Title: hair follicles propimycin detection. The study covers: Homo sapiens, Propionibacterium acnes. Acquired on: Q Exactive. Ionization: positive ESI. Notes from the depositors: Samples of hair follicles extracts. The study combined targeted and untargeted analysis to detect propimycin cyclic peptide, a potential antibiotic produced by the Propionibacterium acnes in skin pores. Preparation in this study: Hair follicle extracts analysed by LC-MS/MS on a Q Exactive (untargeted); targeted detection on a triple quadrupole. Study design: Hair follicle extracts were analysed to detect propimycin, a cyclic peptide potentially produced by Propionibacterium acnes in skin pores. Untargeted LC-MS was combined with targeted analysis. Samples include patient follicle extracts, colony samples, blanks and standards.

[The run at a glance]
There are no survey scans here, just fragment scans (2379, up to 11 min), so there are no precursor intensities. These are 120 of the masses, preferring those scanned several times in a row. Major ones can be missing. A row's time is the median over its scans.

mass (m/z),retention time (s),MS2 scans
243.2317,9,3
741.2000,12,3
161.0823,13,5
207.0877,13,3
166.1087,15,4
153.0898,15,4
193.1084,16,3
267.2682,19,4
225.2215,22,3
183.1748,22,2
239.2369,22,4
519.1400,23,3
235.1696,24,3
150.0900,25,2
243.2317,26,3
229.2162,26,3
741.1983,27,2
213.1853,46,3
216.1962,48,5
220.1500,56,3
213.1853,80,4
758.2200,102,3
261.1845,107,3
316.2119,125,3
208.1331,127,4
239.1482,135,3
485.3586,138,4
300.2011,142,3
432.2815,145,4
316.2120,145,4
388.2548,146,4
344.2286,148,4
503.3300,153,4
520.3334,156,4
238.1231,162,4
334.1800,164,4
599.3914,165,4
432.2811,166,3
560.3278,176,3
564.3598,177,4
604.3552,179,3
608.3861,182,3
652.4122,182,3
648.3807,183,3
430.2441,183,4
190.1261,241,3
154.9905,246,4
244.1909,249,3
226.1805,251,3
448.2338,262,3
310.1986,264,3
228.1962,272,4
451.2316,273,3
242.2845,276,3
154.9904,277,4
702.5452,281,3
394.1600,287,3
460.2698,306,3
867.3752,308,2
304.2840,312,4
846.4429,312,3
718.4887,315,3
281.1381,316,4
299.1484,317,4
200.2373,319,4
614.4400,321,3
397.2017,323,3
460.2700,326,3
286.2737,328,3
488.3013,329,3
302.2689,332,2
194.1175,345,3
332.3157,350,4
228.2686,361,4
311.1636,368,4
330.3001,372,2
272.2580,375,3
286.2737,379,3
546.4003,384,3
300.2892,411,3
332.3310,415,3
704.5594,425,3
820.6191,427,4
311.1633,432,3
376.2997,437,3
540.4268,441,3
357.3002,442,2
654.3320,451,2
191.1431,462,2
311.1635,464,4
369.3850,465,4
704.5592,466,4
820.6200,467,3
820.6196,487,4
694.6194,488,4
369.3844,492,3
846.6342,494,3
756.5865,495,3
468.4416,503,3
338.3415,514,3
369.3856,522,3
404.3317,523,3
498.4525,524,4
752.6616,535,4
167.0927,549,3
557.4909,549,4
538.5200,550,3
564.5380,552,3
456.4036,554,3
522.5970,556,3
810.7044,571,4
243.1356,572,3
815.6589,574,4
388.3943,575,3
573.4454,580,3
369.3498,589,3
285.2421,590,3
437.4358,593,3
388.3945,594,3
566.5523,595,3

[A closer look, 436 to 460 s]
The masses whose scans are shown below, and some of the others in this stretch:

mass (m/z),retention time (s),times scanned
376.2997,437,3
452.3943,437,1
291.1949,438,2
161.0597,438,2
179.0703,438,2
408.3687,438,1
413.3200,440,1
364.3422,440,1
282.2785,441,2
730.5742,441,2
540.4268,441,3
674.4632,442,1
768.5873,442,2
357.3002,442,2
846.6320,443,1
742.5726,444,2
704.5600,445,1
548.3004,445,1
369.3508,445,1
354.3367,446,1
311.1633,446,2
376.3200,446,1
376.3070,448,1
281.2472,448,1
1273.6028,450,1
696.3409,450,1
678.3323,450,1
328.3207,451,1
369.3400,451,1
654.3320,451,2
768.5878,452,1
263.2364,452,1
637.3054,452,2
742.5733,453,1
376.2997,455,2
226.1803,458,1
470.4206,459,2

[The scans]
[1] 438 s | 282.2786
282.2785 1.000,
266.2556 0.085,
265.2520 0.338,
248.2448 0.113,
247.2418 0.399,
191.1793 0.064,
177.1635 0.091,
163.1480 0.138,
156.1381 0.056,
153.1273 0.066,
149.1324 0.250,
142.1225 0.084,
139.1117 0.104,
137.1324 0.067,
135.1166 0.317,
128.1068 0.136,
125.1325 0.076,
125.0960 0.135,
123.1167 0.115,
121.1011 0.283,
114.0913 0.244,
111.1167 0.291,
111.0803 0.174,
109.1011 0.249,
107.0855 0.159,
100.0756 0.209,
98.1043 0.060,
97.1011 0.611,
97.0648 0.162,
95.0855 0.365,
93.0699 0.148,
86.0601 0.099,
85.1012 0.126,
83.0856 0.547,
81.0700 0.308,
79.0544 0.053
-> A weak lead: FA 18:1 amide, C18H35NO, [M+H]+. Estimated probability 0.52.
Assigned peaks: m/z 79.0544 C6H7+ | m/z 81.0700 C6H9+ | m/z 83.0856 C6H11+ | m/z 85.1012 C6H13+ | m/z 86.0601 C4H8NO+ | m/z 93.0699 C7H9+ | m/z 95.0855 C7H11+ | m/z 97.0648 C6H9O+ | m/z 97.1011 C7H13+ | m/z 100.0756 C5H10NO+ | m/z 107.0855 C8H11+ | m/z 109.1011 C8H13+ | m/z 111.0803 C7H11O+ | m/z 111.1167 C8H15+ | m/z 114.0913 C6H12NO+ | m/z 121.1011 C9H13+ | m/z 123.1167 C9H15+ | m/z 125.0960 C8H13O+ | m/z 125.1325 C9H17+ | m/z 128.1068 C7H14NO+ | m/z 135.1166 C10H15+ | m/z 137.1324 C10H17+ | m/z 139.1117 C9H15O+ | m/z 142.1225 C8H16NO+ | m/z 149.1324 C11H17+ | m/z 153.1273 C10H17O+ | m/z 156.1381 C9H18NO+ | m/z 247.2418 C18H31+ loss of H2O + NH3 | m/z 265.2520 C18H33O+ loss of NH3 | m/z 282.2785 precursor

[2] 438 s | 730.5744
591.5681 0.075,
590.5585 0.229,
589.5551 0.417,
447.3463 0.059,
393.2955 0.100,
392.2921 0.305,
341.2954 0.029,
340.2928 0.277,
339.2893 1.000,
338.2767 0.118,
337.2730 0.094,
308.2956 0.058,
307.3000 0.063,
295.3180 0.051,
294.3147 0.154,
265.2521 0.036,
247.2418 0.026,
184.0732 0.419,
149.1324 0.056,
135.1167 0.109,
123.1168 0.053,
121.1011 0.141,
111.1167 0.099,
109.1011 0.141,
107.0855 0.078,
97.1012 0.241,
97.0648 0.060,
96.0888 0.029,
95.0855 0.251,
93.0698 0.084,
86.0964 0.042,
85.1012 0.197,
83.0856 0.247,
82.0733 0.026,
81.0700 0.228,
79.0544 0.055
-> Composition C41H81NO7P+; not identified further. Estimated probability 0.99. Likely class: Glycerophospholipids.
Assigned peaks: m/z 79.0544 C6H7+ | m/z 81.0700 C6H9+ | m/z 83.0856 C6H11+ | m/z 85.1012 C6H13+ | m/z 86.0964 C5H12N+ | m/z 93.0698 C7H9+ | m/z 95.0855 C7H11+ | m/z 97.0648 C6H9O+ | m/z 97.1012 C7H13+ | m/z 107.0855 C8H11+ | m/z 109.1011 C8H13+ | m/z 111.1167 C8H15+ | m/z 121.1011 C9H13+ | m/z 123.1168 C9H15+ | m/z 135.1167 C10H15+ | m/z 149.1324 C11H17+ | m/z 184.0732 C5H15NO4P+ | m/z 294.3147 C20H40N+ | m/z 307.3000 C21H39O+ | m/z 308.2956 C20H38NO+ | m/z 337.2730 C21H37O3+ | m/z 339.2893 C21H39O3+ | m/z 392.2921 C20H43NO4P+ | m/z 589.5551 C39H73O3+ | m/z 591.5681 C39H75O3+

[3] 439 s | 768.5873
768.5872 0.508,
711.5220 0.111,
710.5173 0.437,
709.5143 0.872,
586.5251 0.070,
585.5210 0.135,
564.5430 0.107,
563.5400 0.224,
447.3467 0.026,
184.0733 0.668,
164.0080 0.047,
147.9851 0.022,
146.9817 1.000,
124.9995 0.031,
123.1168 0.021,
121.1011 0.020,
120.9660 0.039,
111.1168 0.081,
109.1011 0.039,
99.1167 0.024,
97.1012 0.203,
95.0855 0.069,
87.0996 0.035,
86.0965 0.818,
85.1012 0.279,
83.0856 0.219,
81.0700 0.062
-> C42H84NNaO7P+; most likely C42H84NO7P as [M+Na]+. No structure assigned. Estimated probability 0.74. Likely class: Glycerophospholipids.
Assigned peaks: m/z 81.0700 C6H9+ | m/z 83.0856 C6H11+ | m/z 85.1012 C6H13+ | m/z 86.0965 C5H12N+ | m/z 95.0855 C7H11+ | m/z 97.1012 C7H13+ | m/z 111.1168 C8H15+ | m/z 146.9817 C2H5NaO4P+ | m/z 164.0080 C2H8NNaO4P+ | m/z 709.5143 C39H75NaO7P+ loss of C3H9N | m/z 768.5872 precursor

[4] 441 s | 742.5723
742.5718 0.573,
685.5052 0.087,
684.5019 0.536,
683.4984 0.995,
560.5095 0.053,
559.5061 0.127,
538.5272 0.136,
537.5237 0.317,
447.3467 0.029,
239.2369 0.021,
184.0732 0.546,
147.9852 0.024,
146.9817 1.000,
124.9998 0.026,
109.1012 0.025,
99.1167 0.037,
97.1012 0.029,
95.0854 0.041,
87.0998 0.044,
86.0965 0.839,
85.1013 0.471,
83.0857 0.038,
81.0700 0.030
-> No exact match. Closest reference: PC 34:0 ([M+Na]+ 784.5827), shifted by -42.0106 (-C2H2O). So [M+Na]+ of C40H82NO7P. Treat the relationship as a lead only.
Assigned peaks: m/z 81.0700 C6H9+ | m/z 86.0965 C5H12N+ | m/z 95.0854 C7H11+ | m/z 146.9817 C2H5NaO4P+ | m/z 537.5237 C35H69O3+ | m/z 683.4984 C37H73NaO7P+ loss of C3H9N | m/z 742.5718 precursor

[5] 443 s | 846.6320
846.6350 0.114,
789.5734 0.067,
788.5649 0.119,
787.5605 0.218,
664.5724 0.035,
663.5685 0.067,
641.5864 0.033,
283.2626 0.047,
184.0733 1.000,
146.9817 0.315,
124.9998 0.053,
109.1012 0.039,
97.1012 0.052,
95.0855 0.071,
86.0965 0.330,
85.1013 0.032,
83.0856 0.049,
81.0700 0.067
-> Ion formula probably C48H90NNaO7P+. Estimated probability 0.75. Likely class: Glycerophospholipids. A better scan would help confirm this.
Assigned peaks: m/z 81.0700 C6H9+ | m/z 83.0856 C6H11+ | m/z 86.0965 C5H12N+ | m/z 95.0855 C7H11+ | m/z 97.1012 C7H13+ | m/z 146.9817 C2H5NaO4P+ | m/z 283.2626 C18H35O2+ | m/z 787.5605 C45H81NaO7P+ loss of C3H9N | m/z 788.5649 C45H82NaO7P+• | m/z 789.5734 C45H83NaO7P+ loss of C3H7N | m/z 846.6350 precursor

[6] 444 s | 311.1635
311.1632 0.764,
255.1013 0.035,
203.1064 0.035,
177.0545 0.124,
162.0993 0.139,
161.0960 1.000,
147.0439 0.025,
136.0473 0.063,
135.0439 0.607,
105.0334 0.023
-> Neutral formula C20H22O3 ([M+H]+); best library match Avobenzone, SMILES COc1ccc(C(=O)CC(=O)c2ccc(C(C)(C)C)cc2)cc1. Class: Phenylpropanoids and polyketides / Linear 1,3-diarylpropanoids.
Assigned peaks: m/z 105.0334 C7H5O+ benzoyl | m/z 135.0439 C8H7O2+ methylenedioxybenzyl or methoxybenzoyl | m/z 147.0439 C9H7O2+ | m/z 161.0960 C11H13O+ (*C(=O)c1ccc(C(C)(C)C)cc1) | m/z 177.0545 C10H9O3+ (*C(=O)CC(=O)c1ccc(OC)cc1) | m/z 203.1064 C13H15O2+ (*C(=O)CC(=O)c1ccc(C(C)(C)C)cc1) | m/z 255.1013 C16H15O3+ (*c1ccc(C(=O)CC(=O)c2ccc(OC)cc2)cc1) | m/z 311.1632 precursor

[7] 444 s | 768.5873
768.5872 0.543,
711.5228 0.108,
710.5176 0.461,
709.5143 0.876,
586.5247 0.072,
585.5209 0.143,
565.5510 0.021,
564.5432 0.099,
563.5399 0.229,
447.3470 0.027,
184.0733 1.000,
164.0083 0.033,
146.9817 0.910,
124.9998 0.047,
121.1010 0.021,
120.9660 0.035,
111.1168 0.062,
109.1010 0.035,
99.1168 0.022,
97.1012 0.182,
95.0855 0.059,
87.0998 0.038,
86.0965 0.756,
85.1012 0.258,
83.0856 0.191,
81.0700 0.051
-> Ion formula probably C42H84NNaO7P+. Estimated probability 0.85. Likely class: Glycerophospholipids.
Assigned peaks: m/z 81.0700 C6H9+ | m/z 83.0856 C6H11+ | m/z 85.1012 C6H13+ | m/z 86.0965 C5H12N+ | m/z 95.0855 C7H11+ | m/z 97.1012 C7H13+ | m/z 111.1168 C8H15+ | m/z 146.9817 C2H5NaO4P+ | m/z 709.5143 C39H75NaO7P+ loss of C3H9N | m/z 768.5872 precursor

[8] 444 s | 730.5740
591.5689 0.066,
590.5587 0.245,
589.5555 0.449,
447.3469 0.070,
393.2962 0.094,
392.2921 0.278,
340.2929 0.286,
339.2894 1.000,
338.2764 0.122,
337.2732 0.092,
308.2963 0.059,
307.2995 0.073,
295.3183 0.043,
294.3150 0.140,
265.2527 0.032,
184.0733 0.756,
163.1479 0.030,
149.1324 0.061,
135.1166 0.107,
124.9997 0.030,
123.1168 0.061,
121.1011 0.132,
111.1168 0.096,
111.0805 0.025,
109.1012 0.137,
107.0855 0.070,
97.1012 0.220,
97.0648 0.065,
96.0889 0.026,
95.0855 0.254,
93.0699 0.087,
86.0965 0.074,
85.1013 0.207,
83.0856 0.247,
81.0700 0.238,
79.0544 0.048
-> Composition C41H81NO7P+; not identified further. Estimated probability 0.99. Likely class: Glycerophospholipids.
Assigned peaks: m/z 79.0544 C6H7+ | m/z 81.0700 C6H9+ | m/z 83.0856 C6H11+ | m/z 85.1013 C6H13+ | m/z 86.0965 C5H12N+ | m/z 93.0699 C7H9+ | m/z 95.0855 C7H11+ | m/z 97.0648 C6H9O+ | m/z 97.1012 C7H13+ | m/z 107.0855 C8H11+ | m/z 109.1012 C8H13+ | m/z 111.1168 C8H15+ | m/z 121.1011 C9H13+ | m/z 123.1168 C9H15+ | m/z 135.1166 C10H15+ | m/z 149.1324 C11H17+ | m/z 184.0733 C5H15NO4P+ | m/z 294.3150 C20H40N+ | m/z 307.2995 C21H39O+ | m/z 308.2963 C20H38NO+ | m/z 337.2732 C21H37O3+ | m/z 339.2894 C21H39O3+ | m/z 589.5555 C39H73O3+ | m/z 591.5689 C39H75O3+

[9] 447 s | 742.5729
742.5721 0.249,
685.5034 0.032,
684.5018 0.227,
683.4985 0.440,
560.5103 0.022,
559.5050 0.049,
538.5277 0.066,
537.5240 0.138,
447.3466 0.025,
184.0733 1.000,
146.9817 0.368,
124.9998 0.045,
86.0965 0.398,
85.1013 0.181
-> Probably PC O-34:3, C42H80NO7P, as [M+H]+. Estimated probability 0.75.
Assigned peaks: m/z 85.1013 C6H13+ | m/z 86.0965 C5H12N+ | m/z 124.9998 C2H6O4P+ | m/z 184.0733 C5H15NO4P+ | m/z 537.5240 C35H69O3+ | m/z 559.5050 C37H67O3+ | m/z 683.4985 C39H72O7P+ loss of C3H9N | m/z 742.5721 precursor

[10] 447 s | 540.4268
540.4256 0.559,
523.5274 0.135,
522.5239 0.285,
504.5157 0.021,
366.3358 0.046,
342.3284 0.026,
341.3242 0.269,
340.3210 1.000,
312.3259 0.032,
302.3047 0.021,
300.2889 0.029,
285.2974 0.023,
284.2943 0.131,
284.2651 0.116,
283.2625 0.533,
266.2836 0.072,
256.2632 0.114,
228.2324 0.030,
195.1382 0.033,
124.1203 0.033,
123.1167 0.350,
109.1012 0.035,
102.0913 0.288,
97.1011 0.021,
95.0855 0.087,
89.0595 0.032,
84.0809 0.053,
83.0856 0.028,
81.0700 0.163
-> C31H58NO6+; most likely C31H57NO6 as [M+H]+. No structure assigned. Estimated probability 0.77. Likely class: Fatty Acyls.
Ranked candidates for C31H57NO6 [M+H]+: 0.23 CCCCCCCCCCCCCCCC(=O)OCCN1C(C)(C)CC(OC(=O)CCC(=O)O)CC1(C)C (in silico) | 0.77 none of these
Assigned peaks: m/z 81.0700 C6H9+ | m/z 84.0809 C5H10N+ | m/z 95.0855 C7H11+ | m/z 102.0913 C5H12NO+ | m/z 123.1167 C9H15+ | m/z 256.2632 C16H34NO+ | m/z 266.2836 C18H36N+ | m/z 283.2625 C18H35O2+ | m/z 284.2943 C18H38NO+ | m/z 340.3210 C21H42NO2+ | m/z 366.3358 C23H44NO2+ | m/z 540.4256 precursor

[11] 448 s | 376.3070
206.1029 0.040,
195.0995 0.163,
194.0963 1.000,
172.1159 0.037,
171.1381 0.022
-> Candidate ion formulas, none certain: C20H42NO5+, score 0.19.

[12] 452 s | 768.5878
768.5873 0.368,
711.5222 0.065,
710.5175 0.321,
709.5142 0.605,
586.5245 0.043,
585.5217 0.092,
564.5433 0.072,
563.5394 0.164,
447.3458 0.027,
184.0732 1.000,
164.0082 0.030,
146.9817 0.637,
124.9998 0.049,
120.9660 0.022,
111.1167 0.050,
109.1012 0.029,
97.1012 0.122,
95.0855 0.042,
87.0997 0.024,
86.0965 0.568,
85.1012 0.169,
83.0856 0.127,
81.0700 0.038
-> Ion formula probably C42H84NNaO7P+. Estimated probability 0.83. Likely class: Glycerophospholipids. A better scan would help confirm this.
Assigned peaks: m/z 83.0856 C6H11+ | m/z 85.1012 C6H13+ | m/z 86.0965 C5H12N+ | m/z 95.0855 C7H11+ | m/z 97.1012 C7H13+ | m/z 111.1167 C8H15+ | m/z 146.9817 C2H5NaO4P+ | m/z 709.5142 C39H75NaO7P+ loss of C3H9N | m/z 768.5873 precursor

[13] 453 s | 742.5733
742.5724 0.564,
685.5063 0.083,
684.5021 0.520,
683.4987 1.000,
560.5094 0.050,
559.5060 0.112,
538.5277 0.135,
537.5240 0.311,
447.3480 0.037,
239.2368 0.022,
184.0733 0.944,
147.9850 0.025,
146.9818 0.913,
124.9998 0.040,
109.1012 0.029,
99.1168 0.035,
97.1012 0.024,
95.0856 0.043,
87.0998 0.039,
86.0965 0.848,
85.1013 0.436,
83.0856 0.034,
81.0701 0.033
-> Probably PC O-34:3, C42H80NO7P, as [M+H]+. Estimated probability 0.73.
Assigned peaks: m/z 85.1013 C6H13+ | m/z 86.0965 C5H12N+ | m/z 95.0856 C7H11+ | m/z 184.0733 C5H15NO4P+ | m/z 537.5240 C35H69O3+ | m/z 559.5060 C37H67O3+ | m/z 683.4987 C39H72O7P+ loss of C3H9N | m/z 742.5724 precursor

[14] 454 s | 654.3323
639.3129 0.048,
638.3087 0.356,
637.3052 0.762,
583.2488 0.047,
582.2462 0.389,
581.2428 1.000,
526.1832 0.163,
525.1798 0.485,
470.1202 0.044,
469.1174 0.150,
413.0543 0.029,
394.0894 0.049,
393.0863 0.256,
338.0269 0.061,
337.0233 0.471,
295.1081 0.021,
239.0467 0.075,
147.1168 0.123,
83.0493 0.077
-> Tentatively CC(C)(C)c1ccc(OP2(=O)OCC3(CO2)COP(=O)(Oc2ccc(C(C)(C)C)cc2C(C)(C)C)OC3)c(C(C)(C)C)c1 (C33H50O8P2, [M+NH4]+). Estimated probability 0.64.
Ranked candidates for C33H50O8P2 [M+NH4]+: 0.64 CC(C)(C)c1ccc(OP2(=O)OCC3(CO2)COP(=O)(Oc2ccc(C(C)(C)C)cc2C(C)(C)C)OC3)c(C(C)(C)C)c1 | 0.36 none of these
Assigned peaks: m/z 83.0493 C5H7O+ | m/z 147.1168 C11H15+ | m/z 239.0467 C11H12O4P+ | m/z 337.0233 C11H15O8P2+ | m/z 393.0863 C15H23O8P2+ | m/z 469.1174 C21H27O8P2+ | m/z 525.1798 C25H35O8P2+ | m/z 581.2428 C29H43O8P2+ loss of C4H11N | m/z 637.3052 C33H51O8P2+ loss of NH3

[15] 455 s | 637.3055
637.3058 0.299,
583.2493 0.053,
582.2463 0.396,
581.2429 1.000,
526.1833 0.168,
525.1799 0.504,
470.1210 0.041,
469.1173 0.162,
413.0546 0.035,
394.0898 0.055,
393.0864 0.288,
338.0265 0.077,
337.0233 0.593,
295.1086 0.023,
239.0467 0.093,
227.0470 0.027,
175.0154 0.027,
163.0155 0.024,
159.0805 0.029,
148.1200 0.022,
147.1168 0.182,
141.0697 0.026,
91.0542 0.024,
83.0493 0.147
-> Appears at about the same time as scan 14, and together they fit one molecule, C33H50O8P2, as [M+NH4]+ there and [M+H]+ here. So this ion is probably C33H51O8P2+.
Assigned peaks: m/z 83.0493 C5H7O+ | m/z 147.1168 C11H15+ | m/z 239.0467 C11H12O4P+ | m/z 337.0233 C11H15O8P2+ | m/z 393.0864 C15H23O8P2+ | m/z 469.1173 C21H27O8P2+ | m/z 525.1799 C25H35O8P2+ | m/z 581.2429 C29H43O8P2+ loss of C4H8 | m/z 637.3058 precursor

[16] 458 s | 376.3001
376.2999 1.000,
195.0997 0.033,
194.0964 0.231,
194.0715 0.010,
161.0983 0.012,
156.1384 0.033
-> Ion formula probably C27H38N+. Estimated probability 0.59.
Ranked candidates for C27H37N [M+H]+: 0.12 N-(2-methylidene-3-pentyloctyl)-1,1-diphenylmethanimine, C=C(CN=C(c1ccccc1)c1ccccc1)C(CCCCC)CCCCC | 0.88 none of these
Assigned peaks: m/z 194.0964 C14H12N+ | m/z 376.2999 precursor

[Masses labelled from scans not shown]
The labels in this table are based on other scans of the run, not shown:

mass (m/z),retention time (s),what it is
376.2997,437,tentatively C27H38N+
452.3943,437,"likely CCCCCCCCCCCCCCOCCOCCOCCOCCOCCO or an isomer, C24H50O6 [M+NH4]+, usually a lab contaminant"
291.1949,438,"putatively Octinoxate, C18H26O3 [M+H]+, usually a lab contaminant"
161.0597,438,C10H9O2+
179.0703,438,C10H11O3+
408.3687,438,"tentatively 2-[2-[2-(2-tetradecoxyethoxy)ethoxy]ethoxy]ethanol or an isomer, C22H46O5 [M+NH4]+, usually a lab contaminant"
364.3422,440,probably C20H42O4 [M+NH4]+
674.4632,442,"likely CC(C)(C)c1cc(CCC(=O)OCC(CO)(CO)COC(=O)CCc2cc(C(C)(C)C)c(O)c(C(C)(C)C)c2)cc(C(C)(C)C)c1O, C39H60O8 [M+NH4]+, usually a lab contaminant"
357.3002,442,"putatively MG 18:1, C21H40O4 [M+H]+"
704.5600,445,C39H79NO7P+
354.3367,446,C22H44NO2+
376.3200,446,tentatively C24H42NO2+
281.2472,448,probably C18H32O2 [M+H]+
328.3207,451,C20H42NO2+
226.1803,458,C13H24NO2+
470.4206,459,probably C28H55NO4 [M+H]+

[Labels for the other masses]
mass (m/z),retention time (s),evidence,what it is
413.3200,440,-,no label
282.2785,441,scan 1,"tentatively FA 18:1 amide, C18H35NO [M+H]+, usually a lab contaminant"
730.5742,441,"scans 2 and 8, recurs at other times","C41H81NO7P+ (perhaps background, or a peak's tail)"
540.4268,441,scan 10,probably C31H57NO6 [M+H]+
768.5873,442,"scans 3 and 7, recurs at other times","probably C42H84NO7P [M+Na]+ (perhaps background, or a peak's tail)"
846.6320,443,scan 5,tentatively C48H90NNaO7P+
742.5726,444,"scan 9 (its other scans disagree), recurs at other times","likely PC O-34:3, C42H80NO7P [M+H]+ (perhaps background, or a peak's tail)"
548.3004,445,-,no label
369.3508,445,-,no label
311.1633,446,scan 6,"putatively Avobenzone, C20H22O3 [M+H]+"
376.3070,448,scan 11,no label
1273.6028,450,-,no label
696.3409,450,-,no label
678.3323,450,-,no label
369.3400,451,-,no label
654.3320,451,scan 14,"tentatively CC(C)(C)c1ccc(OP2(=O)OCC3(CO2)COP(=O)(Oc2ccc(C(C)(C)C)cc2C(C)(C)C)OC3)c(C(C)(C)C)c1, C33H50O8P2 [M+NH4]+, usually a lab contaminant"
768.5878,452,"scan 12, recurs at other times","tentatively C42H84NNaO7P+ (perhaps background, or a peak's tail)"
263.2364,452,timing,probably [M+H-H2O]+ of the molecule that gives 281.2472 (C18H32O2)
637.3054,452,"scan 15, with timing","probably [M+H]+ of the molecule that gives 654.3320 (C33H50O8P2), usually a lab contaminant"
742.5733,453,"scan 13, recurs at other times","likely PC O-34:3, C42H80NO7P [M+H]+ (perhaps background, or a peak's tail)"
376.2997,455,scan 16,tentatively C27H38N+

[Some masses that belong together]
- At 448 s, 2 masses probably come from one molecule, C18H32O2: 281.2472 [M+H]+ and 263.2364 [M+H-H2O]+.
- At 451 s, 2 masses probably come from one molecule, tentatively CC(C)(C)c1ccc(OP2(=O)OCC3(CO2)COP(=O)(Oc2ccc(C(C)(C)C)cc2C(C)(C)C)OC3)c(C(C)(C)C)c1 (C33H50O8P2), usually a lab contaminant: 654.3320 [M+NH4]+ and 637.3054 [M+H]+.